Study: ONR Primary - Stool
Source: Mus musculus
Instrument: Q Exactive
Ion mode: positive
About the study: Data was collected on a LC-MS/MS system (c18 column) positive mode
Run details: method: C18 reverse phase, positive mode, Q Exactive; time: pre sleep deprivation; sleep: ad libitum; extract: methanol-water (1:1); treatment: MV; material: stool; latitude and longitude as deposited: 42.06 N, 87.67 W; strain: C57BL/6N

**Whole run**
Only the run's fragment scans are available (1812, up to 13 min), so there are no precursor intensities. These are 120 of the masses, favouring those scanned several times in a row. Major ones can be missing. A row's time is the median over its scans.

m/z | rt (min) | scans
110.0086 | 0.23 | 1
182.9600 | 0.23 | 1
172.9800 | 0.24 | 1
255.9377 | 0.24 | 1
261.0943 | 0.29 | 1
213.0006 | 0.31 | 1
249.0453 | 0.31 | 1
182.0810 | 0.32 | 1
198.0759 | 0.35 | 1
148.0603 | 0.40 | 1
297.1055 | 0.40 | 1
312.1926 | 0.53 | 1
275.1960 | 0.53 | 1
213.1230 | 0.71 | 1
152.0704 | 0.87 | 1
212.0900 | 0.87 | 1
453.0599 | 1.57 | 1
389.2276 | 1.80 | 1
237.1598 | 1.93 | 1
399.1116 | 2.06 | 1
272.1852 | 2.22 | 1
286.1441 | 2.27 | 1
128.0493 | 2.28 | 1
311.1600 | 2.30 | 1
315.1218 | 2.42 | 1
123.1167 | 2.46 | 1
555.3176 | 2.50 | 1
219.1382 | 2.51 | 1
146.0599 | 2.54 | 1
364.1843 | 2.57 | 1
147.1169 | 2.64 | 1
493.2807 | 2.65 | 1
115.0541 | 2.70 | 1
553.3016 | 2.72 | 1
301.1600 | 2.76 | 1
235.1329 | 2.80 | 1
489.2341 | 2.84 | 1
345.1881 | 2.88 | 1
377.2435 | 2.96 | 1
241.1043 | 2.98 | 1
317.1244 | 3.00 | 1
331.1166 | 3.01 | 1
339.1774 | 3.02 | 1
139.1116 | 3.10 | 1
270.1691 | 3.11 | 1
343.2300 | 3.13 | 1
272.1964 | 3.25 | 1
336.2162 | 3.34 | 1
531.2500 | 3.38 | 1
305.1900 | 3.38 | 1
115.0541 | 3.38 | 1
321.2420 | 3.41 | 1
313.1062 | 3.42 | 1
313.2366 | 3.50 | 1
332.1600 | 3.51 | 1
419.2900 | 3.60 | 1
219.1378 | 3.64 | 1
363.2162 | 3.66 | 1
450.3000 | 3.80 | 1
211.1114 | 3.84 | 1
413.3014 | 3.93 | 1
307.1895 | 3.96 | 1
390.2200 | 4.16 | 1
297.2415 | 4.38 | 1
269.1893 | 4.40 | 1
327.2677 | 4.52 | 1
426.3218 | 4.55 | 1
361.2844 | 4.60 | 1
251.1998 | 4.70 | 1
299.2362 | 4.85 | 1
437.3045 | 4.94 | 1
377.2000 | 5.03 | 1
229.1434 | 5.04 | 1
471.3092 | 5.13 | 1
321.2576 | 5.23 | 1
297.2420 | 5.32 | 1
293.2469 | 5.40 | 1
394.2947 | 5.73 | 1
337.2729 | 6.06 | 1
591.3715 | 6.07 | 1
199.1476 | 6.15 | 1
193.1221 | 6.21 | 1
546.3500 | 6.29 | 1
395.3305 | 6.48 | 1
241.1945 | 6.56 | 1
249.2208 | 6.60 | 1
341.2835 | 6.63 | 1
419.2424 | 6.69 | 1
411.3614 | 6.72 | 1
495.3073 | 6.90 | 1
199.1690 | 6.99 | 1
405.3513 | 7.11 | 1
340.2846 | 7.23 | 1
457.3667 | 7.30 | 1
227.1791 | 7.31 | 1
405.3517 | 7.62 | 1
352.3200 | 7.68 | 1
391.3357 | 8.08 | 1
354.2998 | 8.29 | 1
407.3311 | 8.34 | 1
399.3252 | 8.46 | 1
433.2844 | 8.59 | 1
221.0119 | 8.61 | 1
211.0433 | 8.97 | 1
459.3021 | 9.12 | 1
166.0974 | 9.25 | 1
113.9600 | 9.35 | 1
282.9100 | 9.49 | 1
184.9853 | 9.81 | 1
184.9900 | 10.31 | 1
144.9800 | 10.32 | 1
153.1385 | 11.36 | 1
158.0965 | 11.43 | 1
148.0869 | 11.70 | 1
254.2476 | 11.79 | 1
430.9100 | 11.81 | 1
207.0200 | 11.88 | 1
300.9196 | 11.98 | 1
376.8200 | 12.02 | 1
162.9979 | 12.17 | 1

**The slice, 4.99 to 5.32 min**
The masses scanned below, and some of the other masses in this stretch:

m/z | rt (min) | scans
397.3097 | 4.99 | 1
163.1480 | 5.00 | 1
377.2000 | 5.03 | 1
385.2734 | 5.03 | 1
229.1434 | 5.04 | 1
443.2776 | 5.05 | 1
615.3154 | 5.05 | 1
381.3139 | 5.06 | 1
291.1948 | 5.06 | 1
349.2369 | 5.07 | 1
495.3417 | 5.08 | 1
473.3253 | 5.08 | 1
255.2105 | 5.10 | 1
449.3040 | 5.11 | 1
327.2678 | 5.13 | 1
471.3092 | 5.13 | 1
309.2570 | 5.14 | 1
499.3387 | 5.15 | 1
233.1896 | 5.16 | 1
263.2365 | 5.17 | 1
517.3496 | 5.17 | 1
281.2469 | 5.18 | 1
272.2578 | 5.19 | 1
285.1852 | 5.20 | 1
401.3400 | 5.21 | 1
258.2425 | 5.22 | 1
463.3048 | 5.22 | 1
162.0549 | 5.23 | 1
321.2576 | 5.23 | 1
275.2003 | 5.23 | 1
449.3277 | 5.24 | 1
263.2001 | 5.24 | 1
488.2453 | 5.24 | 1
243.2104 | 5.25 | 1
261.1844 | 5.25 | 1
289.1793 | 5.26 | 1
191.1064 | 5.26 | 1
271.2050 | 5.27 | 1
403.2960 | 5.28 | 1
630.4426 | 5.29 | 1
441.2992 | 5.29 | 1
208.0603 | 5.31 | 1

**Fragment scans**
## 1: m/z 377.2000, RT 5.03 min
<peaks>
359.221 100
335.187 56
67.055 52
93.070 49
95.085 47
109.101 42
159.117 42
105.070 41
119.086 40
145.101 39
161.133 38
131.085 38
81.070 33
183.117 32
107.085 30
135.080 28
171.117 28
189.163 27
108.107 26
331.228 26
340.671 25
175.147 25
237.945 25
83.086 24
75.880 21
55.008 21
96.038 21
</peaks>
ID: By mass alone: 171.117 C13H15+, 159.117 C12H15+, 145.101 C11H13+, 119.086 C9H11+, 109.101 C8H13+, 107.085 C8H11+, 105.070 C8H9+, 95.085 C7H11+, 93.070 C7H9+, 83.086 C6H11+, 81.070 C6H9+, 67.055 C5H7+. Formula: undetermined. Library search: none.

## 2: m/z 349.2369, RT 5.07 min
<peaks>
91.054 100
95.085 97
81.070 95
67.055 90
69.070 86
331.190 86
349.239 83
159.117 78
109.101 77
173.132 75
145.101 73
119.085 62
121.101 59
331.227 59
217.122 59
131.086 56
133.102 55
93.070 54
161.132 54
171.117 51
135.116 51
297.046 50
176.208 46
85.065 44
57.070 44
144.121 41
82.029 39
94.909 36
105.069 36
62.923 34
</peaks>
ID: The ion is C21H33O4+. Confidence 1.00.
Annotated peaks: 57.070 = C4H9+; 67.055 = C5H7+; 69.070 = C5H9+; 81.070 = C6H9+; 85.065 = C5H9O+; 91.054 = C7H7+; 93.070 = C7H9+; 95.085 = C7H11+; 105.069 = C8H9+; 109.101 = C8H13+; 119.085 = C9H11+; 121.101 = C9H13+; 131.086 = C10H11+; 133.102 = C10H13+; 135.116 = C10H15+; 145.101 = C11H13+; 159.117 = C12H15+; 161.132 = C12H17+; 171.117 = C13H15+; 173.132 = C13H17+; 217.122 = C14H17O2+; 331.227 = C21H31O3+ (loss of H2O); 349.239 = C21H33O4+ (precursor)

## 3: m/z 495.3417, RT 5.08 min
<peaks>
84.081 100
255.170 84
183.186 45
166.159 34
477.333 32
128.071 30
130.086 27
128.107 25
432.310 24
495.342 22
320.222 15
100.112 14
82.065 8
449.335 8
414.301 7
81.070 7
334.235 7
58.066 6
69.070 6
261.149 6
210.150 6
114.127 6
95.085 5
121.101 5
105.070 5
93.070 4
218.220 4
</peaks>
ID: The ion is C27H47N2O6+. Confidence 0.93. Likely class: Carboxylic acids and derivatives.
Annotated peaks: 58.066 = C3H8N+; 69.070 = C5H9+; 81.070 = C6H9+; 82.065 = C5H8N+; 84.081 = C5H10N+; 93.070 = C7H9+; 95.085 = C7H11+; 100.112 = C6H14N+; 105.070 = C8H9+; 114.127 = C7H16N+; 121.101 = C9H13+; 128.071 = C6H10NO2+; 128.107 = C7H14NO+; 130.086 = C6H12NO2+; 166.159 = C11H20N+; 183.186 = C11H23N2+; 210.150 = C12H20NO2+; 255.170 = C13H23N2O3+; 261.149 = C16H21O3+; 320.222 = C19H30NO3+; 414.301 = C26H40NO3+; 432.310 = C26H42NO4+ (loss of CH5NO2); 449.335 = C26H45N2O4+ (loss of CH2O2); 477.333 = C27H45N2O5+ (loss of H2O); 495.342 = C27H47N2O6+ (precursor)

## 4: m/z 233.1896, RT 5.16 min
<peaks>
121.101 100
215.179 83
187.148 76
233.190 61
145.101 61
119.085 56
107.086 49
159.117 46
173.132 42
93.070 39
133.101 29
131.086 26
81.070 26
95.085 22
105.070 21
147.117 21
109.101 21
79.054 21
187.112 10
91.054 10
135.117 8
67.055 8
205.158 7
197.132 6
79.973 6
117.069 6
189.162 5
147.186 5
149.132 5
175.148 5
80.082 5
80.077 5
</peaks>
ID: The ion is C16H25O+. Confidence 1.00.
Annotated peaks: 67.055 = C5H7+; 79.054 = C6H7+; 81.070 = C6H9+; 91.054 = C7H7+; 93.070 = C7H9+; 95.085 = C7H11+; 105.070 = C8H9+; 107.086 = C8H11+; 109.101 = C8H13+; 117.069 = C9H9+; 119.085 = C9H11+; 121.101 = C9H13+; 131.086 = C10H11+; 133.101 = C10H13+; 135.117 = C10H15+ (loss of C6H10O); 145.101 = C11H13+ (loss of C5H12O); 147.117 = C11H15+ (loss of C5H10O); 149.132 = C11H17+ (loss of C5H8O); 159.117 = C12H15+ (loss of C4H10O); 173.132 = C13H17+ (loss of C3H8O); 175.148 = C13H19+ (loss of C3H6O); 187.148 = C14H19+ (loss of C2H6O); 205.158 = C14H21O+ (loss of C2H4); 215.179 = C16H23+ (loss of H2O); 233.190 = C16H25O+ (precursor)

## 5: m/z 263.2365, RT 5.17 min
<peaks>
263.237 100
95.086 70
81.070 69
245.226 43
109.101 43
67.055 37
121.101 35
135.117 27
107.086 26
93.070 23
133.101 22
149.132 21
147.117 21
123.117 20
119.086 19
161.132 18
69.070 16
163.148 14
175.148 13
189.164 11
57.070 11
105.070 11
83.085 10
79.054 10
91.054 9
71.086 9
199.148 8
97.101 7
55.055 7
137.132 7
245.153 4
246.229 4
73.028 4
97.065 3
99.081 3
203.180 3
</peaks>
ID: The ion is C18H31O+. Confidence 1.00. Likely class: Fatty Acyls.
Annotated peaks: 55.055 = C4H7+; 57.070 = C4H9+; 67.055 = C5H7+; 69.070 = C5H9+; 71.086 = C5H11+; 79.054 = C6H7+; 81.070 = C6H9+; 83.085 = C6H11+; 91.054 = C7H7+; 93.070 = C7H9+; 95.086 = C7H11+; 97.065 = C6H9O+; 97.101 = C7H13+; 99.081 = C6H11O+; 105.070 = C8H9+; 107.086 = C8H11+; 109.101 = C8H13+; 119.086 = C9H11+; 121.101 = C9H13+; 123.117 = C9H15+; 133.101 = C10H13+; 135.117 = C10H15+; 137.132 = C10H17+; 147.117 = C11H15+; 149.132 = C11H17+; 161.132 = C12H17+; 163.148 = C12H19+; 175.148 = C13H19+ (loss of C5H12O); 189.164 = C14H21+ (loss of C4H10O); 203.180 = C15H23+ (loss of C3H8O); 245.226 = C18H29+ (loss of H2O); 263.237 = C18H31O+ (precursor)

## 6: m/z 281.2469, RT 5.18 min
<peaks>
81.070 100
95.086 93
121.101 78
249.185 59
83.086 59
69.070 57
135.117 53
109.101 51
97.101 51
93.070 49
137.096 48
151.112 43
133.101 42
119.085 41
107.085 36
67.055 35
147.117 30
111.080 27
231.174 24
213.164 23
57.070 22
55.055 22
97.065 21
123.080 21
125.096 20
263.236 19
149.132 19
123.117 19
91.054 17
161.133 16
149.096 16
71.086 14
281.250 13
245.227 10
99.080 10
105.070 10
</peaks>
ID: The ion is C18H33O2+. Confidence 1.00. Likely class: Fatty Acyls.
Annotated peaks: 55.055 = C4H7+; 57.070 = C4H9+; 67.055 = C5H7+; 69.070 = C5H9+; 71.086 = C5H11+; 81.070 = C6H9+; 83.086 = C6H11+; 91.054 = C7H7+; 93.070 = C7H9+; 95.086 = C7H11+; 97.065 = C6H9O+; 97.101 = C7H13+; 99.080 = C6H11O+; 105.070 = C8H9+; 107.085 = C8H11+; 109.101 = C8H13+; 111.080 = C7H11O+; 119.085 = C9H11+; 121.101 = C9H13+; 123.080 = C8H11O+; 123.117 = C9H15+; 125.096 = C8H13O+; 133.101 = C10H13+; 135.117 = C10H15+; 137.096 = C9H13O+; 147.117 = C11H15+; 149.096 = C10H13O+; 149.132 = C11H17+; 151.112 = C10H15O+; 245.227 = C18H29+ (loss of 2 H2O); 263.236 = C18H31O+ (loss of H2O); 281.250 = C18H33O2+ (precursor)

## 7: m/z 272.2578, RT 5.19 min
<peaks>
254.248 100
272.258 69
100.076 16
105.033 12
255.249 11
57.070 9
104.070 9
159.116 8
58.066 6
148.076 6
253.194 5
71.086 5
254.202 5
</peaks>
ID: Likely formula C16H33NO2 ([M+H]+, ion C16H34NO2+). Confidence 0.76.
Possible structures for C16H33NO2 [M+H]+ (probability): 0.11 CCCCCCCCCCCCN1CCOC(O)C1 (in silico); 0.89 other
Annotated peaks: 57.070 = C4H9+; 58.066 = C3H8N+; 71.086 = C5H11+; 100.076 = C5H10NO+; 104.070 = C4H10NO2+; 254.248 = C16H32NO+ (loss of H2O); 272.258 = C16H34NO2+ (precursor)

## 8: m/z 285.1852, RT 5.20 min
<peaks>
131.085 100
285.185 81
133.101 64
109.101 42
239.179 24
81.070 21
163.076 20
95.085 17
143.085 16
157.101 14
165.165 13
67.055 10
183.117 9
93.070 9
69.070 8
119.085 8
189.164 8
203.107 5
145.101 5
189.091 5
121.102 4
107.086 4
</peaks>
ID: The ion is C19H25O2+. Confidence 1.00.
Annotated peaks: 67.055 = C5H7+; 69.070 = C5H9+; 81.070 = C6H9+; 93.070 = C7H9+; 95.085 = C7H11+; 107.086 = C8H11+; 109.101 = C8H13+; 119.085 = C9H11+; 121.102 = C9H13+; 131.085 = C10H11+; 133.101 = C10H13+; 143.085 = C11H11+; 145.101 = C11H13+; 157.101 = C12H13+; 163.076 = C10H11O2+; 165.165 = C12H21+; 183.117 = C14H15+; 189.091 = C12H13O2+ (loss of C7H12); 189.164 = C14H21+ (loss of C5H4O2); 203.107 = C13H15O2+ (loss of C6H10); 239.179 = C18H23+ (loss of CH2O2); 285.185 = C19H25O2+ (precursor)

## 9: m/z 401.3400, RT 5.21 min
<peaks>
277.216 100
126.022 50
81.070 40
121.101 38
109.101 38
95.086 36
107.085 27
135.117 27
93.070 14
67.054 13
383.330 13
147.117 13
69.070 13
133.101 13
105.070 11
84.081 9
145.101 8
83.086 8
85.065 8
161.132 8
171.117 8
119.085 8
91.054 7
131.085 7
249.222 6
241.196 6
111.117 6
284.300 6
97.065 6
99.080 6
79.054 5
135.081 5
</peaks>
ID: The ion is C27H45O2+. Confidence 1.00.
Annotated peaks: 67.054 = C5H7+; 69.070 = C5H9+; 79.054 = C6H7+; 81.070 = C6H9+; 83.086 = C6H11+; 85.065 = C5H9O+; 91.054 = C7H7+; 93.070 = C7H9+; 95.086 = C7H11+; 97.065 = C6H9O+; 99.080 = C6H11O+; 105.070 = C8H9+; 107.085 = C8H11+; 109.101 = C8H13+; 111.117 = C8H15+; 119.085 = C9H11+; 121.101 = C9H13+; 131.085 = C10H11+; 133.101 = C10H13+; 135.081 = C9H11O+; 135.117 = C10H15+; 145.101 = C11H13+; 147.117 = C11H15+; 161.132 = C12H17+; 171.117 = C13H15+; 249.222 = C17H29O+; 277.216 = C18H29O2+; 383.330 = C27H43O+ (loss of H2O)

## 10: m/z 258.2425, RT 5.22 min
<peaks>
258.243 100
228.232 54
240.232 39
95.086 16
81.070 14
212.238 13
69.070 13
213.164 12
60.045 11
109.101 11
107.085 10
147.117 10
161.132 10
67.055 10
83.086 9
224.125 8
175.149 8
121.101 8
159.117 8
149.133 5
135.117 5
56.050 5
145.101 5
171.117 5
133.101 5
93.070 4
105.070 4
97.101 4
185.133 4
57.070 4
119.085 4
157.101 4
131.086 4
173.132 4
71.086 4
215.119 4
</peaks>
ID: Likely formula C15H31NO2 ([M+H]+, ion C15H32NO2+). Confidence 0.76.
Annotated peaks: 56.050 = C3H6N+; 57.070 = C4H9+; 60.045 = C2H6NO+; 67.055 = C5H7+; 69.070 = C5H9+; 71.086 = C5H11+; 81.070 = C6H9+; 83.086 = C6H11+; 93.070 = C7H9+; 95.086 = C7H11+; 97.101 = C7H13+; 105.070 = C8H9+; 107.085 = C8H11+; 109.101 = C8H13+; 119.085 = C9H11+; 121.101 = C9H13+; 133.101 = C10H13+; 135.117 = C10H15+; 212.238 = C14H30N+ (loss of CH2O2); 228.232 = C14H30NO+ (loss of CH2O); 240.232 = C15H30NO+ (loss of H2O); 258.243 = C15H32NO2+ (precursor)

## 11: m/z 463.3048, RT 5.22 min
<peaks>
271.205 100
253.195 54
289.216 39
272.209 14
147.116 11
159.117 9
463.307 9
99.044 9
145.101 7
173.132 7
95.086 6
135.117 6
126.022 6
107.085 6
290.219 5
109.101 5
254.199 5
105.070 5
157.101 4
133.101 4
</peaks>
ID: Likely formula C27H42O6 ([M+H]+, ion C27H43O6+). Confidence 0.92. Likely class: Steroids and steroid derivatives.
Annotated peaks: 95.086 = C7H11+; 99.044 = C5H7O2+; 105.070 = C8H9+; 107.085 = C8H11+; 109.101 = C8H13+; 133.101 = C10H13+; 135.117 = C10H15+; 145.101 = C11H13+; 147.116 = C11H15+; 157.101 = C12H13+; 159.117 = C12H15+; 173.132 = C13H17+; 253.195 = C19H25+; 271.205 = C19H27O+; 289.216 = C19H29O2+; 463.307 = C27H43O6+ (precursor)

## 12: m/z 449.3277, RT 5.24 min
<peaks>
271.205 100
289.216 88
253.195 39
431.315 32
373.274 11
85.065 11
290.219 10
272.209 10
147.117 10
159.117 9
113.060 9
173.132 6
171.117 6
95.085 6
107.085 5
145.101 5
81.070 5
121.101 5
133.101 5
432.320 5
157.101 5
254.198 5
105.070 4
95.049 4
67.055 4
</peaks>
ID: Likely formula C27H44O5 ([M+H]+, ion C27H45O5+). Confidence 0.99. Likely class: Steroids and steroid derivatives.
Annotated peaks: 67.055 = C5H7+; 81.070 = C6H9+; 85.065 = C5H9O+; 95.049 = C6H7O+; 95.085 = C7H11+; 105.070 = C8H9+; 107.085 = C8H11+; 113.060 = C6H9O2+; 121.101 = C9H13+; 133.101 = C10H13+; 145.101 = C11H13+; 147.117 = C11H15+; 157.101 = C12H13+; 159.117 = C12H15+; 171.117 = C13H15+; 173.132 = C13H17+; 271.205 = C19H27O+; 289.216 = C19H29O2+; 373.274 = C24H37O3+ (loss of C3H8O2); 431.315 = C27H43O4+ (loss of H2O)

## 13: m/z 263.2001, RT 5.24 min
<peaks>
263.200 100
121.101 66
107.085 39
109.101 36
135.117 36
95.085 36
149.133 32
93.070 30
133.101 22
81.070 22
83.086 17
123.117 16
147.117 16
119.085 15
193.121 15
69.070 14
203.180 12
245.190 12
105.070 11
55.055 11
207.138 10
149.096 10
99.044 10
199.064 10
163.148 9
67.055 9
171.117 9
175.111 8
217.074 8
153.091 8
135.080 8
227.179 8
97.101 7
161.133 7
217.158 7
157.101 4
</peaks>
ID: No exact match. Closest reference: FA 18:3;O ([M+H-H2O]+ 277.2162), shifted by -14.0157 (-CH2). Ion formula C17H27O2+. The scaffold is a hypothesis.
Annotated peaks: 67.055 = C5H7+; 69.070 = C5H9+; 81.070 = C6H9+; 83.086 = C6H11+; 93.070 = C7H9+; 95.085 = C7H11+; 97.101 = C7H13+; 105.070 = C8H9+; 107.085 = C8H11+; 109.101 = C8H13+; 119.085 = C9H11+; 121.101 = C9H13+; 123.117 = C9H15+; 133.101 = C10H13+; 135.080 = C9H11O+; 135.117 = C10H15+; 147.117 = C11H15+; 149.096 = C10H13O+; 149.133 = C11H17+; 153.091 = C9H13O2+; 161.133 = C12H17+; 163.148 = C12H19+; 175.111 = C12H15O+ (loss of C5H12O); 193.121 = C12H17O2+ (loss of C5H10); 203.180 = C15H23+ (loss of C2H4O2); 207.138 = C13H19O2+ (loss of C4H8); 217.158 = C15H21O+ (loss of C2H6O); 227.179 = C17H23+ (loss of 2 H2O); 245.190 = C17H25O+ (loss of H2O); 263.200 = C17H27O2+ (precursor)

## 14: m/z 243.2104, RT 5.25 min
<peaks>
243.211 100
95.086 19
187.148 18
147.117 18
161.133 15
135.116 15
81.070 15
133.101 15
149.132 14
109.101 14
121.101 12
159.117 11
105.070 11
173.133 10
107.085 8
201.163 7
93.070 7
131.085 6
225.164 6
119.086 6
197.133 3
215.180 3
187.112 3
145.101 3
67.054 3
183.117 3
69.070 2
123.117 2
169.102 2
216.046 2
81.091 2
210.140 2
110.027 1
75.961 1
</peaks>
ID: The ion is C18H27+. Confidence 1.00.
Annotated peaks: 67.054 = C5H7+; 69.070 = C5H9+; 81.070 = C6H9+; 93.070 = C7H9+; 95.086 = C7H11+; 105.070 = C8H9+; 107.085 = C8H11+; 109.101 = C8H13+; 119.086 = C9H11+; 121.101 = C9H13+; 123.117 = C9H15+; 131.085 = C10H11+; 133.101 = C10H13+; 135.116 = C10H15+; 145.101 = C11H13+ (loss of C7H14); 147.117 = C11H15+ (loss of C7H12); 149.132 = C11H17+ (loss of C7H10); 159.117 = C12H15+ (loss of C6H12); 161.133 = C12H17+ (loss of C6H10); 173.133 = C13H17+ (loss of C5H10); 187.148 = C14H19+ (loss of C4H8); 201.163 = C15H21+ (loss of C3H6); 215.180 = C16H23+ (loss of C2H4); 243.211 = C18H27+ (precursor)

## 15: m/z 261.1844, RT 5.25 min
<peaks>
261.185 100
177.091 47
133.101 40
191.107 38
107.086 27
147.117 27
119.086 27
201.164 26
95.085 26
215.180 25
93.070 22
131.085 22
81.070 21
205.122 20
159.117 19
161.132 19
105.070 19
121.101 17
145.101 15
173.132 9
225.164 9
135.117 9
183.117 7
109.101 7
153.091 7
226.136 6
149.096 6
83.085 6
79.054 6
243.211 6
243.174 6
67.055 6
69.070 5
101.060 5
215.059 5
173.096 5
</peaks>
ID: The ion is C17H25O2+. Confidence 0.99.
Annotated peaks: 67.055 = C5H7+; 69.070 = C5H9+; 79.054 = C6H7+; 81.070 = C6H9+; 83.085 = C6H11+; 93.070 = C7H9+; 95.085 = C7H11+; 101.060 = C5H9O2+; 105.070 = C8H9+; 107.086 = C8H11+; 109.101 = C8H13+; 119.086 = C9H11+; 121.101 = C9H13+; 131.085 = C10H11+; 133.101 = C10H13+; 135.117 = C10H15+; 145.101 = C11H13+; 147.117 = C11H15+; 149.096 = C10H13O+; 153.091 = C9H13O2+; 159.117 = C12H15+; 161.132 = C12H17+; 173.096 = C12H13O+ (loss of C5H12O); 173.132 = C13H17+ (loss of C4H8O2); 177.091 = C11H13O2+ (loss of C6H12); 183.117 = C14H15+; 191.107 = C12H15O2+ (loss of C5H10); 201.164 = C15H21+ (loss of C2H4O2); 205.122 = C13H17O2+ (loss of C4H8); 215.180 = C16H23+ (loss of CH2O2); 225.164 = C17H21+ (loss of 2 H2O); 243.174 = C17H23O+ (loss of H2O); 261.185 = C17H25O2+ (precursor)

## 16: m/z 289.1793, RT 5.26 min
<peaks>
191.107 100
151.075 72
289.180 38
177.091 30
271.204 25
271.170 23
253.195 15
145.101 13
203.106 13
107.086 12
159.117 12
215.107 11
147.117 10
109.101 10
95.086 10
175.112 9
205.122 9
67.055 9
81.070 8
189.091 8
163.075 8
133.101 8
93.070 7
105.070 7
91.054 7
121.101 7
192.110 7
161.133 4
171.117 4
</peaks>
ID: The ion is C18H25O3+. Confidence 0.99.
Annotated peaks: 67.055 = C5H7+; 81.070 = C6H9+; 91.054 = C7H7+; 93.070 = C7H9+; 95.086 = C7H11+; 105.070 = C8H9+; 107.086 = C8H11+; 109.101 = C8H13+; 121.101 = C9H13+; 133.101 = C10H13+; 145.101 = C11H13+; 147.117 = C11H15+; 151.075 = C9H11O2+; 159.117 = C12H15+; 161.133 = C12H17+; 163.075 = C10H11O2+; 171.117 = C13H15+; 175.112 = C12H15O+; 177.091 = C11H13O2+; 189.091 = C12H13O2+; 191.107 = C12H15O2+ (loss of C6H10O); 203.106 = C13H15O2+ (loss of C5H10O); 205.122 = C13H17O2+ (loss of C5H8O); 215.107 = C14H15O2+ (loss of C4H10O); 271.170 = C18H23O2+ (loss of H2O); 289.180 = C18H25O3+ (precursor)

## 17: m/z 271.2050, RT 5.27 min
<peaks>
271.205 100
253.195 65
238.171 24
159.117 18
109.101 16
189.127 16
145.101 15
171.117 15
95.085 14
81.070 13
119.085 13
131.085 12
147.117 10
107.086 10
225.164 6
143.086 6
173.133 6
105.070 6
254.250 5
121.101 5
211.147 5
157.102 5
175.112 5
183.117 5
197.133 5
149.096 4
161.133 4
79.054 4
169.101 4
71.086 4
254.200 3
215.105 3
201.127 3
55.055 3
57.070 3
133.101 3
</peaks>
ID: The ion is C19H27O+. Confidence 1.00.
Annotated peaks: 55.055 = C4H7+; 57.070 = C4H9+; 71.086 = C5H11+; 79.054 = C6H7+; 81.070 = C6H9+; 95.085 = C7H11+; 105.070 = C8H9+; 107.086 = C8H11+; 109.101 = C8H13+; 119.085 = C9H11+; 121.101 = C9H13+; 131.085 = C10H11+; 133.101 = C10H13+; 143.086 = C11H11+; 145.101 = C11H13+; 147.117 = C11H15+; 149.096 = C10H13O+; 157.102 = C12H13+; 159.117 = C12H15+; 161.133 = C12H17+; 169.101 = C13H13+; 171.117 = C13H15+; 173.133 = C13H17+ (loss of C6H10O); 175.112 = C12H15O+ (loss of C7H12); 183.117 = C14H15+ (loss of C5H12O); 189.127 = C13H17O+ (loss of C6H10); 197.133 = C15H17+ (loss of C4H10O); 201.127 = C14H17O+ (loss of C5H10); 211.147 = C16H19+ (loss of C3H8O); 225.164 = C17H21+ (loss of C2H6O); 238.171 = C18H22+•; 253.195 = C19H25+ (loss of H2O); 271.205 = C19H27O+ (precursor)

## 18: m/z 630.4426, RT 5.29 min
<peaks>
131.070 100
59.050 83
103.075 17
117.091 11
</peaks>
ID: Likely formula C30H60O12 ([M+NH4]+, ion C30H64NO12+). Confidence 0.96.
Possible structures for C30H60O12 [M+NH4]+ (probability): 0.11 CC(O)COC(C)COC(C)COC(C)COC(C)COC(C)COC(C)COC(C)COC(C)COC(C)C(=O)O (in silico); 0.04 CC(O)COC(C)COC(C)COC(C)COC(C)COC(C)COC(C)COC(C)COC(C)COCCC(=O)O; 0.85 other
Annotated peaks: 59.050 = C3H7O+; 103.075 = C5H11O2+; 117.091 = C6H13O2+; 131.070 = C6H11O3+

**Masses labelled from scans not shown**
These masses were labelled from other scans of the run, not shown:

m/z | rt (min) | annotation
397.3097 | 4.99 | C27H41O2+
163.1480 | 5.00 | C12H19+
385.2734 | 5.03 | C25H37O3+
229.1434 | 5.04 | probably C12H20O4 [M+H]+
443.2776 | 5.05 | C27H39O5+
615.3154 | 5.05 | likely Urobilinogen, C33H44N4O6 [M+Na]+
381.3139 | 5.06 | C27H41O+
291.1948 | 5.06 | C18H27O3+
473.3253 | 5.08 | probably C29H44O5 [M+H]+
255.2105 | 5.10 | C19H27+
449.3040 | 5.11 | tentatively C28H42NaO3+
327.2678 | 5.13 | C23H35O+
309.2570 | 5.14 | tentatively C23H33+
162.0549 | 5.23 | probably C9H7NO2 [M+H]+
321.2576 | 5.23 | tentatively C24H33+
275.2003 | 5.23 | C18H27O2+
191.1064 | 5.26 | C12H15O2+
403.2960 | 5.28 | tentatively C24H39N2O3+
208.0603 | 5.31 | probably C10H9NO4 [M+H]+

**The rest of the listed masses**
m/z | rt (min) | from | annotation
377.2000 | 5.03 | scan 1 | unassigned
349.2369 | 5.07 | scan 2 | C21H33O4+
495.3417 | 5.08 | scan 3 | C27H47N2O6+
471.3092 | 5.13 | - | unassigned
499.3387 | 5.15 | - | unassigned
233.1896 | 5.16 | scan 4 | C16H25O+
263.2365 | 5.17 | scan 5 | C18H31O+
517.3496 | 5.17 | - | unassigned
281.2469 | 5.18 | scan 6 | C18H33O2+
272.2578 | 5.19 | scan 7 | probably C16H33NO2 [M+H]+
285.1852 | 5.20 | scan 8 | C19H25O2+
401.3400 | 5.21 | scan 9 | C27H45O2+
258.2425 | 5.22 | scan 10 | probably C15H31NO2 [M+H]+
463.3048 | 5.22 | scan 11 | probably C27H42O6 [M+H]+
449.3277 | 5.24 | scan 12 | probably C27H44O5 [M+H]+
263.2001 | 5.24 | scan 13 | C17H27O2+
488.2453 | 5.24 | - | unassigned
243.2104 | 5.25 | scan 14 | C18H27+
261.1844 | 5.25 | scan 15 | C17H25O2+
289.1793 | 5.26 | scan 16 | C18H25O3+
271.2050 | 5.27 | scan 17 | C19H27O+
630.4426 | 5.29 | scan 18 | probably C30H60O12 [M+NH4]+
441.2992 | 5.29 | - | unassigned